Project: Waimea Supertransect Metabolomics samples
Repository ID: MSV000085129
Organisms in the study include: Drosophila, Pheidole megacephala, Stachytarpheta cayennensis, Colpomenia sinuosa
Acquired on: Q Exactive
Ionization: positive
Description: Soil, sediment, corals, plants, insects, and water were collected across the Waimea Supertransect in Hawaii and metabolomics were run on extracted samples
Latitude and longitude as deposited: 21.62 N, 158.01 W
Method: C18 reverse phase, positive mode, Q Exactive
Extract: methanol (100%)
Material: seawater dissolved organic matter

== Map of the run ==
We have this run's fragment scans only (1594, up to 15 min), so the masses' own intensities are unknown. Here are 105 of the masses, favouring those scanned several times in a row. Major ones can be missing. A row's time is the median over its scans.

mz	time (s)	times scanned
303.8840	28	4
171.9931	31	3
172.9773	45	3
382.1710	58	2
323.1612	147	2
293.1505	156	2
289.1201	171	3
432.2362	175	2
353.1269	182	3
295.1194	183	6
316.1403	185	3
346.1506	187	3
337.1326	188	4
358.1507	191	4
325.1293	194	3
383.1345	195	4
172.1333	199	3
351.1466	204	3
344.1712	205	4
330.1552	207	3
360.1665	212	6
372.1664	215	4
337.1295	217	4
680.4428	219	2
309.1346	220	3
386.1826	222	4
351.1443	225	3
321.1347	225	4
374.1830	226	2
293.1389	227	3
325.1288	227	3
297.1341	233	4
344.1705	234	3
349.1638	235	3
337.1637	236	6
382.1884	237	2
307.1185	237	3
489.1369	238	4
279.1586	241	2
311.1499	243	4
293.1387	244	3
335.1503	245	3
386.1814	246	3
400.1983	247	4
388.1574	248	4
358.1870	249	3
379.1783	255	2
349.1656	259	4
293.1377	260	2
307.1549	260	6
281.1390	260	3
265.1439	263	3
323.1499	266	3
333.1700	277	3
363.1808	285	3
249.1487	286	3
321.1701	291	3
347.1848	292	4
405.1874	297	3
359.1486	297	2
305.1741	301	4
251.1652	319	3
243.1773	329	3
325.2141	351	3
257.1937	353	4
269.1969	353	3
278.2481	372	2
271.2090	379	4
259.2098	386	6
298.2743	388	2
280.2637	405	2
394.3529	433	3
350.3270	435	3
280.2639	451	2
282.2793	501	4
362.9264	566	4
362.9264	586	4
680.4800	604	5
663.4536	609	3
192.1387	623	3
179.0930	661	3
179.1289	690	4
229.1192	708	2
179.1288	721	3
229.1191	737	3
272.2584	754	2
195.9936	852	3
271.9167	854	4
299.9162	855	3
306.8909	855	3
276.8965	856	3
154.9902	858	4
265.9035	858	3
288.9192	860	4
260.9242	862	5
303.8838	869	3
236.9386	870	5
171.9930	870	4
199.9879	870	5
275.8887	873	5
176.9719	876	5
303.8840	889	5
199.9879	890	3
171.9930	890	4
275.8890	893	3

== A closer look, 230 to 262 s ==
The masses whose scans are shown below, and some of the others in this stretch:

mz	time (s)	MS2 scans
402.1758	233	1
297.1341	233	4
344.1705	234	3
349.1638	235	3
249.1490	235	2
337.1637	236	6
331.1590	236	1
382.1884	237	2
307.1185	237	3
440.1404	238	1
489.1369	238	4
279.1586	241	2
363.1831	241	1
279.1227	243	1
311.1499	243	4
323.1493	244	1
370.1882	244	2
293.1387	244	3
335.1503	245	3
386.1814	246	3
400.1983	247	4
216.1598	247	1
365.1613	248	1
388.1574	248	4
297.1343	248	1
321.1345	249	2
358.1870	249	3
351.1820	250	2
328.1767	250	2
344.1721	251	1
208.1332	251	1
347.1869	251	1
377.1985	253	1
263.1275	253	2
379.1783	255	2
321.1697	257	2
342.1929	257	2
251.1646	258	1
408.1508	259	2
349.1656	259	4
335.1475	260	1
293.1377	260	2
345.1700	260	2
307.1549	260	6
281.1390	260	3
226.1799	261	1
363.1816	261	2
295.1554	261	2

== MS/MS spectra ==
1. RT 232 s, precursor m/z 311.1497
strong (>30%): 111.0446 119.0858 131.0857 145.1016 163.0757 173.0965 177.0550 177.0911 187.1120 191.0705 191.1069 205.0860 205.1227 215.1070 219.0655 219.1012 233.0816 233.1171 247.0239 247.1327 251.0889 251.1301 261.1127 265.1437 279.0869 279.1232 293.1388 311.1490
Ion C16H23O6+, likely [M+H]+ of C16H22O6; structure open. (p = 0.85).
Peak assignments:
- 111.0446 C6H7O2+
- 119.0858 C9H11+
- 131.0857 C10H11+
- 145.1016 C11H13+
- 163.0757 C10H11O2+
- 173.0965 C12H13O+
- 177.0550 C10H9O3+
- 177.0911 C11H13O2+
- 187.1120 C13H15O+
- 191.0705 C11H11O3+
- 191.1069 C12H15O2+
- 205.0860 C12H13O3+
- 205.1227 C13H17O2+
- 215.1070 C14H15O2+
- 219.1012 C13H15O3+ (C3H8O3 lost)
- 233.0816 C13H13O4+
- 233.1171 C14H17O3+ (C2H6O3 lost)
- 247.1327 C15H19O3+ (CH2O2 + H2O lost)
- 251.1301 C14H19O4+ (C2H4O2 lost)
- 261.1127 C15H17O4+
- 265.1437 C15H21O4+ (CH2O2 lost)
- 279.1232 C15H19O5+ (CH4O lost)
- 293.1388 C16H21O5+ (H2O lost)
- 311.1490 C16H23O6+ (precursor)

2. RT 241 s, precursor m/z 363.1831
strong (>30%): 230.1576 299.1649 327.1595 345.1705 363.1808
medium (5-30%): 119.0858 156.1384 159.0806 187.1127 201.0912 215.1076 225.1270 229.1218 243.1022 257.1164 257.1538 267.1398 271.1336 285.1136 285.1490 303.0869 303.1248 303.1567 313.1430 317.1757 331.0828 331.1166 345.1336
Ion C20H27O6+, likely [M+H]+ of C20H26O6; structure open. This scan alone may not settle the call. (p = 0.77).
Peak assignments:
- 119.0858 C9H11+
- 159.0806 C11H11O+
- 187.1127 C13H15O+
- 201.0912 C13H13O2+
- 215.1076 C14H15O2+
- 225.1270 C16H17O+
- 229.1218 C15H17O2+
- 243.1022 C15H15O3+
- 257.1164 C16H17O3+
- 257.1538 C17H21O2+
- 267.1398 C18H19O2+
- 271.1336 C17H19O3+ (C3H8O3 lost)
- 285.1136 C17H17O4+
- 285.1490 C18H21O3+ (C2H6O3 lost)
- 299.1649 C19H23O3+ (CH2O2 + H2O lost)
- 303.1248 C17H19O5+ (C3H8O lost)
- 313.1430 C19H21O4+
- 317.1757 C19H25O4+ (CH2O2 lost)
- 327.1595 C20H23O4+ (2 H2O lost)
- 345.1705 C20H25O5+ (H2O lost)
- 363.1808 C20H27O6+ (precursor)

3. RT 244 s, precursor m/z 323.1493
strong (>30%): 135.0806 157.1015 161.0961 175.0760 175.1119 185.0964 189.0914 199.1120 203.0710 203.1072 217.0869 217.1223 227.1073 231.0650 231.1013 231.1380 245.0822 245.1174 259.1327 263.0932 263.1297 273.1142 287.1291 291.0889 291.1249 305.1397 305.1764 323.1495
Ion C17H23O6+, likely [M+H]+ of C17H22O6; structure open. (p = 0.84).
Peak assignments:
- 135.0806 C9H11O+
- 157.1015 C12H13+
- 161.0961 C11H13O+
- 175.0760 C11H11O2+
- 175.1119 C12H15O+
- 185.0964 C13H13O+
- 189.0914 C12H13O2+
- 199.1120 C14H15O+
- 203.0710 C12H11O3+
- 203.1072 C13H15O2+
- 217.0869 C13H13O3+
- 217.1223 C14H17O2+
- 227.1073 C15H15O2+
- 231.1013 C14H15O3+ (C3H8O3 lost)
- 231.1380 C15H19O2+ (C2H4O4 lost)
- 245.0822 C14H13O4+
- 245.1174 C15H17O3+ (C2H6O3 lost)
- 259.1327 C16H19O3+ (CH2O2 + H2O lost)
- 263.0932 C14H15O5+ (C3H8O lost)
- 263.1297 C15H19O4+ (C2H4O2 lost)
- 273.1142 C16H17O4+
- 287.1291 C17H19O4+ (2 H2O lost)
- 291.1249 C16H19O5+ (CH4O lost)
- 305.1397 C17H21O5+ (H2O lost)
- 323.1495 C17H23O6+ (precursor)

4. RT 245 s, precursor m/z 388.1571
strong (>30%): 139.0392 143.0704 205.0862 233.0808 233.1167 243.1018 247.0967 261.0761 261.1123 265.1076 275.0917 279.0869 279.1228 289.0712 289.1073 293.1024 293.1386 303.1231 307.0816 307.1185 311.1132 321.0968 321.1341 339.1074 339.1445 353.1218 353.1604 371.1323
Reads as metal adduct ion. (p = 0.62)

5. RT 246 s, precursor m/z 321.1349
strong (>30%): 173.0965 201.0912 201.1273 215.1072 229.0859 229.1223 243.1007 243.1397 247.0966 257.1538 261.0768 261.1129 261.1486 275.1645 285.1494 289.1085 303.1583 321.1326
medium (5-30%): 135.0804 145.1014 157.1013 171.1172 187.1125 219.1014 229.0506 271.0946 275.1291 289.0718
Best ion formula, uncertain: C17H21O6+. (p = 0.86).
Peak assignments:
- 135.0804 C9H11O+
- 145.1014 C11H13+
- 157.1013 C12H13+
- 171.1172 C13H15+
- 173.0965 C12H13O+
- 187.1125 C13H15O+
- 201.0912 C13H13O2+
- 201.1273 C14H17O+
- 215.1072 C14H15O2+
- 219.1014 C13H15O3+
- 229.0859 C14H13O3+ (C3H8O3 lost)
- 229.1223 C15H17O2+ (C2H4O4 lost)
- 243.1007 C15H15O3+ (C2H6O3 lost)
- 243.1397 C16H19O2+ (CH2O4 lost)
- 247.0966 C14H15O4+ (C3H6O2 lost)
- 261.0768 C14H13O5+ (C3H8O lost)
- 261.1129 C15H17O4+ (C2H4O2 lost)
- 275.1291 C16H19O4+ (CH2O2 lost)
- 289.1085 C16H17O5+ (CH4O lost)
- 321.1326 C17H21O6+ (precursor)

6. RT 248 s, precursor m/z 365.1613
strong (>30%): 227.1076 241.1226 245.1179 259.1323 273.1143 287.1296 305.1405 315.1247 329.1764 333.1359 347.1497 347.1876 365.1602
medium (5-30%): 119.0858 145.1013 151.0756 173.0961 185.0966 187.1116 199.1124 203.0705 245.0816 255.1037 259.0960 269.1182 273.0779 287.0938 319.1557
Ion C19H25O7+, likely [M+H]+ of C19H24O7; structure open. (p = 0.80).
Peak assignments:
- 119.0858 C9H11+
- 145.1013 C11H13+
- 151.0756 C9H11O2+
- 173.0961 C12H13O+
- 185.0966 C13H13O+
- 187.1116 C13H15O+
- 199.1124 C14H15O+
- 203.0705 C12H11O3+
- 227.1076 C15H15O2+
- 241.1226 C16H17O2+
- 245.0816 C14H13O4+
- 245.1179 C15H17O3+
- 255.1037 C16H15O3+
- 259.0960 C15H15O4+
- 259.1323 C16H19O3+
- 269.1182 C17H17O3+
- 273.1143 C16H17O4+ (C3H8O3 lost)
- 287.0938 C16H15O5+
- 287.1296 C17H19O4+ (C2H6O3 lost)
- 305.1405 C17H21O5+ (C2H4O2 lost)
- 315.1247 C18H19O5+
- 319.1557 C18H23O5+ (CH2O2 lost)
- 333.1359 C18H21O6+ (CH4O lost)
- 347.1497 C19H23O6+ (H2O lost)
- 365.1602 C19H25O7+ (precursor)

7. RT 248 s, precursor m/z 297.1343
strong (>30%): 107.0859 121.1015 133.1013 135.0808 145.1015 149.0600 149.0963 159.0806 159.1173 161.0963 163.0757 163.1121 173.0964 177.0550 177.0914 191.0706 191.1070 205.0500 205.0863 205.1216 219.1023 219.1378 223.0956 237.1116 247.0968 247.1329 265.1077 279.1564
Ion C15H21O6+, likely [M+H]+ of C15H20O6; structure open. (p = 0.80).
Peak assignments:
- 107.0859 C8H11+
- 121.1015 C9H13+
- 133.1013 C10H13+
- 135.0808 C9H11O+
- 145.1015 C11H13+
- 149.0600 C9H9O2+
- 149.0963 C10H13O+
- 159.0806 C11H11O+
- 159.1173 C12H15+
- 161.0963 C11H13O+
- 163.0757 C10H11O2+
- 163.1121 C11H15O+
- 173.0964 C12H13O+
- 177.0550 C10H9O3+
- 177.0914 C11H13O2+
- 191.0706 C11H11O3+
- 191.1070 C12H15O2+
- 205.0863 C12H13O3+ (C3H8O3 lost)
- 205.1216 C13H17O2+ (C2H4O4 lost)
- 219.1023 C13H15O3+ (C2H6O3 lost)
- 219.1378 C14H19O2+ (CH2O4 lost)
- 223.0956 C12H15O4+ (C3H6O2 lost)
- 237.1116 C13H17O4+ (C2H4O2 lost)
- 247.0968 C14H15O4+
- 265.1077 C14H17O5+ (CH4O lost)

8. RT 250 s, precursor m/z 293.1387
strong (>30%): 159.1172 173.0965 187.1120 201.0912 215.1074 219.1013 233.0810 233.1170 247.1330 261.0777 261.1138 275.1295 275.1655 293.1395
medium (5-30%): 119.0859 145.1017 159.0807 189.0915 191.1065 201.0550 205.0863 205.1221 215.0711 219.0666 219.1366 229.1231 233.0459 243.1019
This mass peaks at the same time as that of scan 1, and the two masses fit one molecule, C16H22O6, as [M+H]+ there and [M+H-H2O]+ here. So this ion is probably C16H21O5+.
Peak assignments:
- 119.0859 C9H11+
- 145.1017 C11H13+
- 159.0807 C11H11O+
- 159.1172 C12H15+
- 173.0965 C12H13O+
- 187.1120 C13H15O+
- 189.0915 C12H13O2+
- 191.1065 C12H15O2+
- 201.0912 C13H13O2+ (C3H8O3 lost)
- 205.0863 C12H13O3+ (C4H8O2 lost)
- 205.1221 C13H17O2+ (C3H4O3 lost)
- 215.0711 C13H11O3+
- 215.1074 C14H15O2+ (C2H6O3 lost)
- 219.0666 C12H11O4+ (C4H10O lost)
- 219.1013 C13H15O3+ (C3H6O2 lost)
- 229.1231 C15H17O2+ (CH2O2 + H2O lost)
- 233.0810 C13H13O4+ (C3H8O lost)
- 233.1170 C14H17O3+ (C2H4O2 lost)
- 243.1019 C15H15O3+
- 247.1330 C15H19O3+ (CH2O2 lost)
- 261.1138 C15H17O4+ (CH4O lost)
- 275.1295 C16H19O4+ (H2O lost)
- 293.1395 C16H21O5+ (precursor)

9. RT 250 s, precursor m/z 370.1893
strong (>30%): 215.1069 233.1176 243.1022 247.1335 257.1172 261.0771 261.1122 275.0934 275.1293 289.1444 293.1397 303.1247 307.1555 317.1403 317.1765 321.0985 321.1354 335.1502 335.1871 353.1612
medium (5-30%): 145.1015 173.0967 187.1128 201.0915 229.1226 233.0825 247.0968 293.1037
Reads as metal adduct ion. (p = 0.62)

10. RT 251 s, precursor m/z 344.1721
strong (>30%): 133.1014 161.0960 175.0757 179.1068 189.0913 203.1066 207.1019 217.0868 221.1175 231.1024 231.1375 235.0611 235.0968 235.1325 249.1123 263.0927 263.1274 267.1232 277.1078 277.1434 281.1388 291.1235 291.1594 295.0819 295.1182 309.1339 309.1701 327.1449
Probably not a sample metabolite as such: calcium adduct ion, CaC13H31NO5Na+. (p = 0.66)

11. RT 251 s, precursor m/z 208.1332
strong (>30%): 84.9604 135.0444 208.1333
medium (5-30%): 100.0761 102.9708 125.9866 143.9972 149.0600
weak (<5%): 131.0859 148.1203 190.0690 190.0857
Ion formula C12H18NO2+; adduct and structure open.

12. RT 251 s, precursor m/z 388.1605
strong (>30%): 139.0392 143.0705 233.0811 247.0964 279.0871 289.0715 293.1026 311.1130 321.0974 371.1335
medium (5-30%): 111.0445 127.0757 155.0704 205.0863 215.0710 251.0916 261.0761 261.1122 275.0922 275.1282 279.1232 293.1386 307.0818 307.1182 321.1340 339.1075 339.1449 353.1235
Ion C17H26NO9+, likely [M+NH4]+ of C17H22O9; structure open. (p = 0.98).
Peak assignments:
- 111.0445 C6H7O2+
- 127.0757 C7H11O2+
- 139.0392 C7H7O3+
- 143.0705 C7H11O3+
- 155.0704 C8H11O3+
- 205.0863 C12H13O3+
- 247.0964 C14H15O4+
- 251.0916 C13H15O5+
- 261.0761 C14H13O5+
- 261.1122 C15H17O4+
- 275.0922 C15H15O5+
- 275.1282 C16H19O4+
- 279.0871 C14H15O6+
- 279.1232 C15H19O5+
- 289.0715 C15H13O6+
- 293.1026 C15H17O6+
- 293.1386 C16H21O5+ (CH5NO4 lost)
- 307.0818 C15H15O7+
- 307.1182 C16H19O6+
- 311.1130 C15H19O7+ (C2H7NO2 lost)
- 321.0974 C16H17O7+
- 339.1075 C16H19O8+
- 353.1235 C17H21O8+ (H2O + NH3 lost)
- 371.1335 C17H23O9+ (NH3 lost)

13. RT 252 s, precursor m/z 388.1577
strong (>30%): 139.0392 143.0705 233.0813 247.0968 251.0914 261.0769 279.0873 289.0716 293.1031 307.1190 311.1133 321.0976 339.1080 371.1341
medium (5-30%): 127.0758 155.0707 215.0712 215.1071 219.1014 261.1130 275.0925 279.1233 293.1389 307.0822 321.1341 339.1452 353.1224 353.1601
Reads as metal adduct ion. (p = 0.62)

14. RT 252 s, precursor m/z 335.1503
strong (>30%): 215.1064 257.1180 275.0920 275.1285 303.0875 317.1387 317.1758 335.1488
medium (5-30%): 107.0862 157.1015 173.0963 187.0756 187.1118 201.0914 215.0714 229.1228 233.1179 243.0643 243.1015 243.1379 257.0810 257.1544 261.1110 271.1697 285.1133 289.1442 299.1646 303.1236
Best ion formula, uncertain: C18H23O6+. (p = 0.63).
Peak assignments:
- 107.0862 C8H11+
- 157.1015 C12H13+
- 173.0963 C12H13O+
- 187.0756 C12H11O2+
- 187.1118 C13H15O+
- 201.0914 C13H13O2+
- 215.0714 C13H11O3+
- 215.1064 C14H15O2+
- 229.1228 C15H17O2+
- 233.1179 C14H17O3+
- 243.1015 C15H15O3+ (C3H8O3 lost)
- 243.1379 C16H19O2+ (C2H4O4 lost)
- 257.0810 C15H13O4+
- 257.1180 C16H17O3+ (C2H6O3 lost)
- 257.1544 C17H21O2+ (CH2O4 lost)
- 261.1110 C15H17O4+ (C3H6O2 lost)
- 275.0920 C15H15O5+ (C3H8O lost)
- 275.1285 C16H19O4+ (C2H4O2 lost)
- 285.1133 C17H17O4+
- 289.1442 C17H21O4+ (CH2O2 lost)
- 303.1236 C17H19O5+ (CH4O lost)
- 317.1387 C18H21O5+ (H2O lost)
- 335.1488 C18H23O6+ (precursor)

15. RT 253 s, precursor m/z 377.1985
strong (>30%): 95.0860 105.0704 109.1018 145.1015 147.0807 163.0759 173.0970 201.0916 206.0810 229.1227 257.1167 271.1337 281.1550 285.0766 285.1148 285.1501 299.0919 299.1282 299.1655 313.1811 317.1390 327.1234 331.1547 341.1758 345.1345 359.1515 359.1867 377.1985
Best ion formula, uncertain: C21H29O6+. This scan alone may not settle the call. (p = 0.75).
Peak assignments:
- 95.0860 C7H11+
- 105.0704 C8H9+
- 109.1018 C8H13+
- 145.1015 C11H13+
- 147.0807 C10H11O+
- 163.0759 C10H11O2+
- 173.0970 C12H13O+
- 201.0916 C13H13O2+
- 229.1227 C15H17O2+
- 257.1167 C16H17O3+
- 271.1337 C17H19O3+
- 281.1550 C19H21O2+
- 285.1501 C18H21O3+ (C3H8O3 lost)
- 299.1282 C18H19O4+
- 299.1655 C19H23O3+ (C2H6O3 lost)
- 313.1811 C20H25O3+ (CH2O2 + H2O lost)
- 317.1390 C18H21O5+ (C3H8O lost)
- 331.1547 C19H23O5+ (C2H6O lost)
- 341.1758 C21H25O4+ (2 H2O lost)
- 359.1867 C21H27O5+ (H2O lost)
- 377.1985 C21H29O6+ (precursor)

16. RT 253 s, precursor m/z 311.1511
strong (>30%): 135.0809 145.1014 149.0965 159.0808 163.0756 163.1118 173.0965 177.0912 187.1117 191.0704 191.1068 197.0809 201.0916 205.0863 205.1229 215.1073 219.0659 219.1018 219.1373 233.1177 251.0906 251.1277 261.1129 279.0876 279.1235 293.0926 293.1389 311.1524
Ion C16H23O6+, likely [M+H]+ of C16H22O6; structure open. (p = 0.94).
Peak assignments:
- 135.0809 C9H11O+
- 145.1014 C11H13+
- 149.0965 C10H13O+
- 159.0808 C11H11O+
- 163.0756 C10H11O2+
- 163.1118 C11H15O+
- 173.0965 C12H13O+
- 177.0912 C11H13O2+
- 187.1117 C13H15O+
- 191.0704 C11H11O3+
- 191.1068 C12H15O2+
- 197.0809 C10H13O4+
- 201.0916 C13H13O2+
- 205.0863 C12H13O3+
- 205.1229 C13H17O2+
- 215.1073 C14H15O2+
- 219.1018 C13H15O3+ (C3H8O3 lost)
- 219.1373 C14H19O2+ (C2H4O4 lost)
- 233.1177 C14H17O3+ (C2H6O3 lost)
- 251.0906 C13H15O5+ (C3H8O lost)
- 251.1277 C14H19O4+ (C2H4O2 lost)
- 261.1129 C15H17O4+
- 279.1235 C15H19O5+ (CH4O lost)
- 293.1389 C16H21O5+ (H2O lost)
- 311.1524 C16H23O6+ (precursor)

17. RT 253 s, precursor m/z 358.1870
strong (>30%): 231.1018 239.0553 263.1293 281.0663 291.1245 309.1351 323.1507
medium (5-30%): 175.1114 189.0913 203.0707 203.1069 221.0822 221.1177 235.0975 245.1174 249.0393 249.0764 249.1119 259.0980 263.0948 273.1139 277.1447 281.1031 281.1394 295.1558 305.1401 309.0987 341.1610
Ion C17H28NO7+, likely [M+NH4]+ of C17H24O7; structure open. (p = 0.96). Likely class: Prenol lipids.
Peak assignments:
- 175.1114 C12H15O+
- 189.0913 C12H13O2+
- 221.1177 C13H17O3+
- 231.1018 C14H15O3+
- 245.1174 C15H17O3+
- 249.1119 C14H17O4+
- 259.0980 C15H15O4+
- 263.1293 C15H19O4+
- 273.1139 C16H17O4+
- 277.1447 C16H21O4+
- 281.1031 C14H17O6+
- 281.1394 C15H21O5+ (C2H7NO2 lost)
- 291.1245 C16H19O5+
- 295.1558 C16H23O5+ (CH5NO2 lost)
- 305.1401 C17H21O5+ (2 H2O + NH3 lost)
- 309.1351 C16H21O6+
- 323.1507 C17H23O6+ (H2O + NH3 lost)
- 341.1610 C17H25O7+ (NH3 lost)

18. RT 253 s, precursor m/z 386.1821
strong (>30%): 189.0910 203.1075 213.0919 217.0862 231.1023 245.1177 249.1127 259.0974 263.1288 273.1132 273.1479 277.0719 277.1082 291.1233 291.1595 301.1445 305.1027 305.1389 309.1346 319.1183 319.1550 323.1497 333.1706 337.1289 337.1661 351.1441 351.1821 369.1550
Ion C18H28NO8+, likely [M+NH4]+ of C18H24O8; structure open. (p = 0.96).
Peak assignments:
- 189.0910 C12H13O2+
- 203.1075 C13H15O2+
- 245.1177 C15H17O3+
- 249.1127 C14H17O4+
- 259.0974 C15H15O4+
- 263.1288 C15H19O4+
- 273.1132 C16H17O4+
- 273.1479 C17H21O3+
- 277.1082 C15H17O5+
- 291.1233 C16H19O5+
- 291.1595 C17H23O4+ (CH5NO4 lost)
- 305.1027 C16H17O6+
- 305.1389 C17H21O5+
- 309.1346 C16H21O6+ (C2H7NO2 lost)
- 319.1183 C17H19O6+
- 323.1497 C17H23O6+ (CH5NO2 lost)
- 337.1289 C17H21O7+
- 351.1441 C18H23O7+ (H2O + NH3 lost)
- 369.1550 C18H25O8+ (NH3 lost)

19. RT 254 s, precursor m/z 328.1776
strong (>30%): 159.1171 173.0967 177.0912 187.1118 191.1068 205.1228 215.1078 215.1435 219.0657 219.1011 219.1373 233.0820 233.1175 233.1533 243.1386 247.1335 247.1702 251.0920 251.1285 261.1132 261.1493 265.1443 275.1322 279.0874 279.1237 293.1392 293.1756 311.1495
Ion C16H26NO6+, likely [M+NH4]+ of C16H22O6; structure open. (p = 0.96).
Peak assignments:
- 159.1171 C12H15+
- 173.0967 C12H13O+
- 177.0912 C11H13O2+
- 187.1118 C13H15O+
- 191.1068 C12H15O2+
- 205.1228 C13H17O2+
- 215.1078 C14H15O2+
- 215.1435 C15H19O+
- 219.1011 C13H15O3+
- 219.1373 C14H19O2+
- 233.0820 C13H13O4+
- 233.1175 C14H17O3+
- 233.1533 C15H21O2+ (CH5NO4 lost)
- 247.1335 C15H19O3+
- 251.0920 C13H15O5+
- 251.1285 C14H19O4+ (C2H7NO2 lost)
- 261.1132 C15H17O4+
- 265.1443 C15H21O4+ (CH5NO2 lost)
- 279.1237 C15H19O5+
- 293.1392 C16H21O5+ (H2O + NH3 lost)
- 311.1495 C16H23O6+ (NH3 lost)

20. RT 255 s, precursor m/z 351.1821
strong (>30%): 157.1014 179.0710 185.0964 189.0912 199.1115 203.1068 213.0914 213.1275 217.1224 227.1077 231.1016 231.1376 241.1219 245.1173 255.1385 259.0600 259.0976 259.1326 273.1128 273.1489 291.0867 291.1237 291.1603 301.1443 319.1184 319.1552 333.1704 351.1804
Ion C19H27O6+, likely [M+H]+ of C19H26O6; structure open. (p = 0.83).
Peak assignments:
- 157.1014 C12H13+
- 179.0710 C10H11O3+
- 185.0964 C13H13O+
- 189.0912 C12H13O2+
- 199.1115 C14H15O+
- 203.1068 C13H15O2+
- 213.1275 C15H17O+
- 217.1224 C14H17O2+
- 231.1016 C14H15O3+
- 231.1376 C15H19O2+
- 241.1219 C16H17O2+
- 245.1173 C15H17O3+
- 255.1385 C17H19O2+
- 259.1326 C16H19O3+ (C3H8O3 lost)
- 273.1128 C16H17O4+
- 273.1489 C17H21O3+ (C2H6O3 lost)
- 291.1237 C16H19O5+ (C3H8O lost)
- 291.1603 C17H23O4+ (C2H4O2 lost)
- 301.1443 C18H21O4+
- 319.1552 C18H23O5+ (CH4O lost)
- 333.1704 C19H25O5+ (H2O lost)
- 351.1804 C19H27O6+ (precursor)

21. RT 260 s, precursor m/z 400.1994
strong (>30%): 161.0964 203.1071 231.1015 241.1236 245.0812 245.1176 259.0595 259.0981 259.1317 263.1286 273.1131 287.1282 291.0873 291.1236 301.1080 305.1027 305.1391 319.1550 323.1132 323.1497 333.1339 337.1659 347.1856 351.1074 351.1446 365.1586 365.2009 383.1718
Ion C19H30NO8+, likely [M+NH4]+ of C19H26O8; structure open. (p = 0.95).
Peak assignments:
- 161.0964 C11H13O+
- 203.1071 C13H15O2+
- 241.1236 C16H17O2+
- 263.1286 C15H19O4+
- 273.1131 C16H17O4+
- 287.1282 C17H19O4+
- 291.1236 C16H19O5+
- 301.1080 C17H17O5+
- 305.1027 C16H17O6+
- 305.1391 C17H21O5+
- 319.1550 C18H23O5+
- 323.1132 C16H19O7+
- 323.1497 C17H23O6+ (C2H7NO2 lost)
- 333.1339 C18H21O6+
- 337.1659 C18H25O6+ (CH5NO2 lost)
- 351.1446 C18H23O7+
- 365.1586 C19H25O7+ (H2O + NH3 lost)
- 383.1718 C19H27O8+ (NH3 lost)

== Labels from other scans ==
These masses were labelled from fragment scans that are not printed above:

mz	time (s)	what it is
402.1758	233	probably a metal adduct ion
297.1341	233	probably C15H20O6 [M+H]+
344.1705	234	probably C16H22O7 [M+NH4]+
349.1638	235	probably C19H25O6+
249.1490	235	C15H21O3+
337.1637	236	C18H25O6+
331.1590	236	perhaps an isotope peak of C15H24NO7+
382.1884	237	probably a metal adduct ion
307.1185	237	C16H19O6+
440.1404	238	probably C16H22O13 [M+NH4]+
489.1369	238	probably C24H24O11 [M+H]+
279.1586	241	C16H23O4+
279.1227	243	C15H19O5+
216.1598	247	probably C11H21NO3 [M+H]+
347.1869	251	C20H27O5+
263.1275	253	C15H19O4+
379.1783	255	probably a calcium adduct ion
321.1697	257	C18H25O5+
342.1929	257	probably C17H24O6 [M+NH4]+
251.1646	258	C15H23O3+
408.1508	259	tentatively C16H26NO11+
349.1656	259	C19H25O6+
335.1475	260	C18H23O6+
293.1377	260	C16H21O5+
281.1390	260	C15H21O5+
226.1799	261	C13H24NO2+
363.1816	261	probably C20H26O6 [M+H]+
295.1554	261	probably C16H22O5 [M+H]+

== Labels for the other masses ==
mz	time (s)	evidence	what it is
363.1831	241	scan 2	probably C20H26O6 [M+H]+
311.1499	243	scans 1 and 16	probably C16H22O6 [M+H]+
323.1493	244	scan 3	probably C17H22O6 [M+H]+
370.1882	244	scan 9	probably a metal adduct ion
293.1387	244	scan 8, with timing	probably [M+H-H2O]+ of the molecule that gives 311.1499 (C16H22O6)
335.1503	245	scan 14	tentatively C18H23O6+
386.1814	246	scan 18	probably C18H24O8 [M+NH4]+
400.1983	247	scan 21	probably C19H26O8 [M+NH4]+
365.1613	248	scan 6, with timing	probably [M+H-H2O]+ of the molecule that gives 400.1983 (C19H26O8)
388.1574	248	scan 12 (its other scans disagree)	probably C17H22O9 [M+NH4]+
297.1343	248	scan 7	probably C15H20O6 [M+H]+
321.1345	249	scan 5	tentatively C17H21O6+
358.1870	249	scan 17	probably C17H24O7 [M+NH4]+
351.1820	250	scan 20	probably C19H26O6 [M+H]+
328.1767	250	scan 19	probably C16H22O6 [M+NH4]+
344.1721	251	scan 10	probably a calcium adduct ion
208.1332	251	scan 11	probably C12H18NO2+
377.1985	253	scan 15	tentatively C21H29O6+
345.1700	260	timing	probably [M+H-H2O]+ of the molecule that gives 363.1816 (C20H26O6)
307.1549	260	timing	probably [M+H-H2O]+ of the molecule that gives 342.1929 (C17H24O6)

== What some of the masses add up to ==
- At 243 s, 2 masses probably come from one molecule, C16H22O6: 311.1499 [M+H]+ and 293.1387 [M+H-H2O]+.
- At 247 s, 2 masses probably come from one molecule, C19H26O8: 400.1983 [M+NH4]+ and 365.1613 [M+H-H2O]+.
- At 257 s, 2 masses probably come from one molecule, C17H24O6: 342.1929 [M+NH4]+ and 307.1549 [M+H-H2O]+.
- At 261 s, 2 masses probably come from one molecule, C20H26O6: 363.1816 [M+H]+ and 345.1700 [M+H-H2O]+.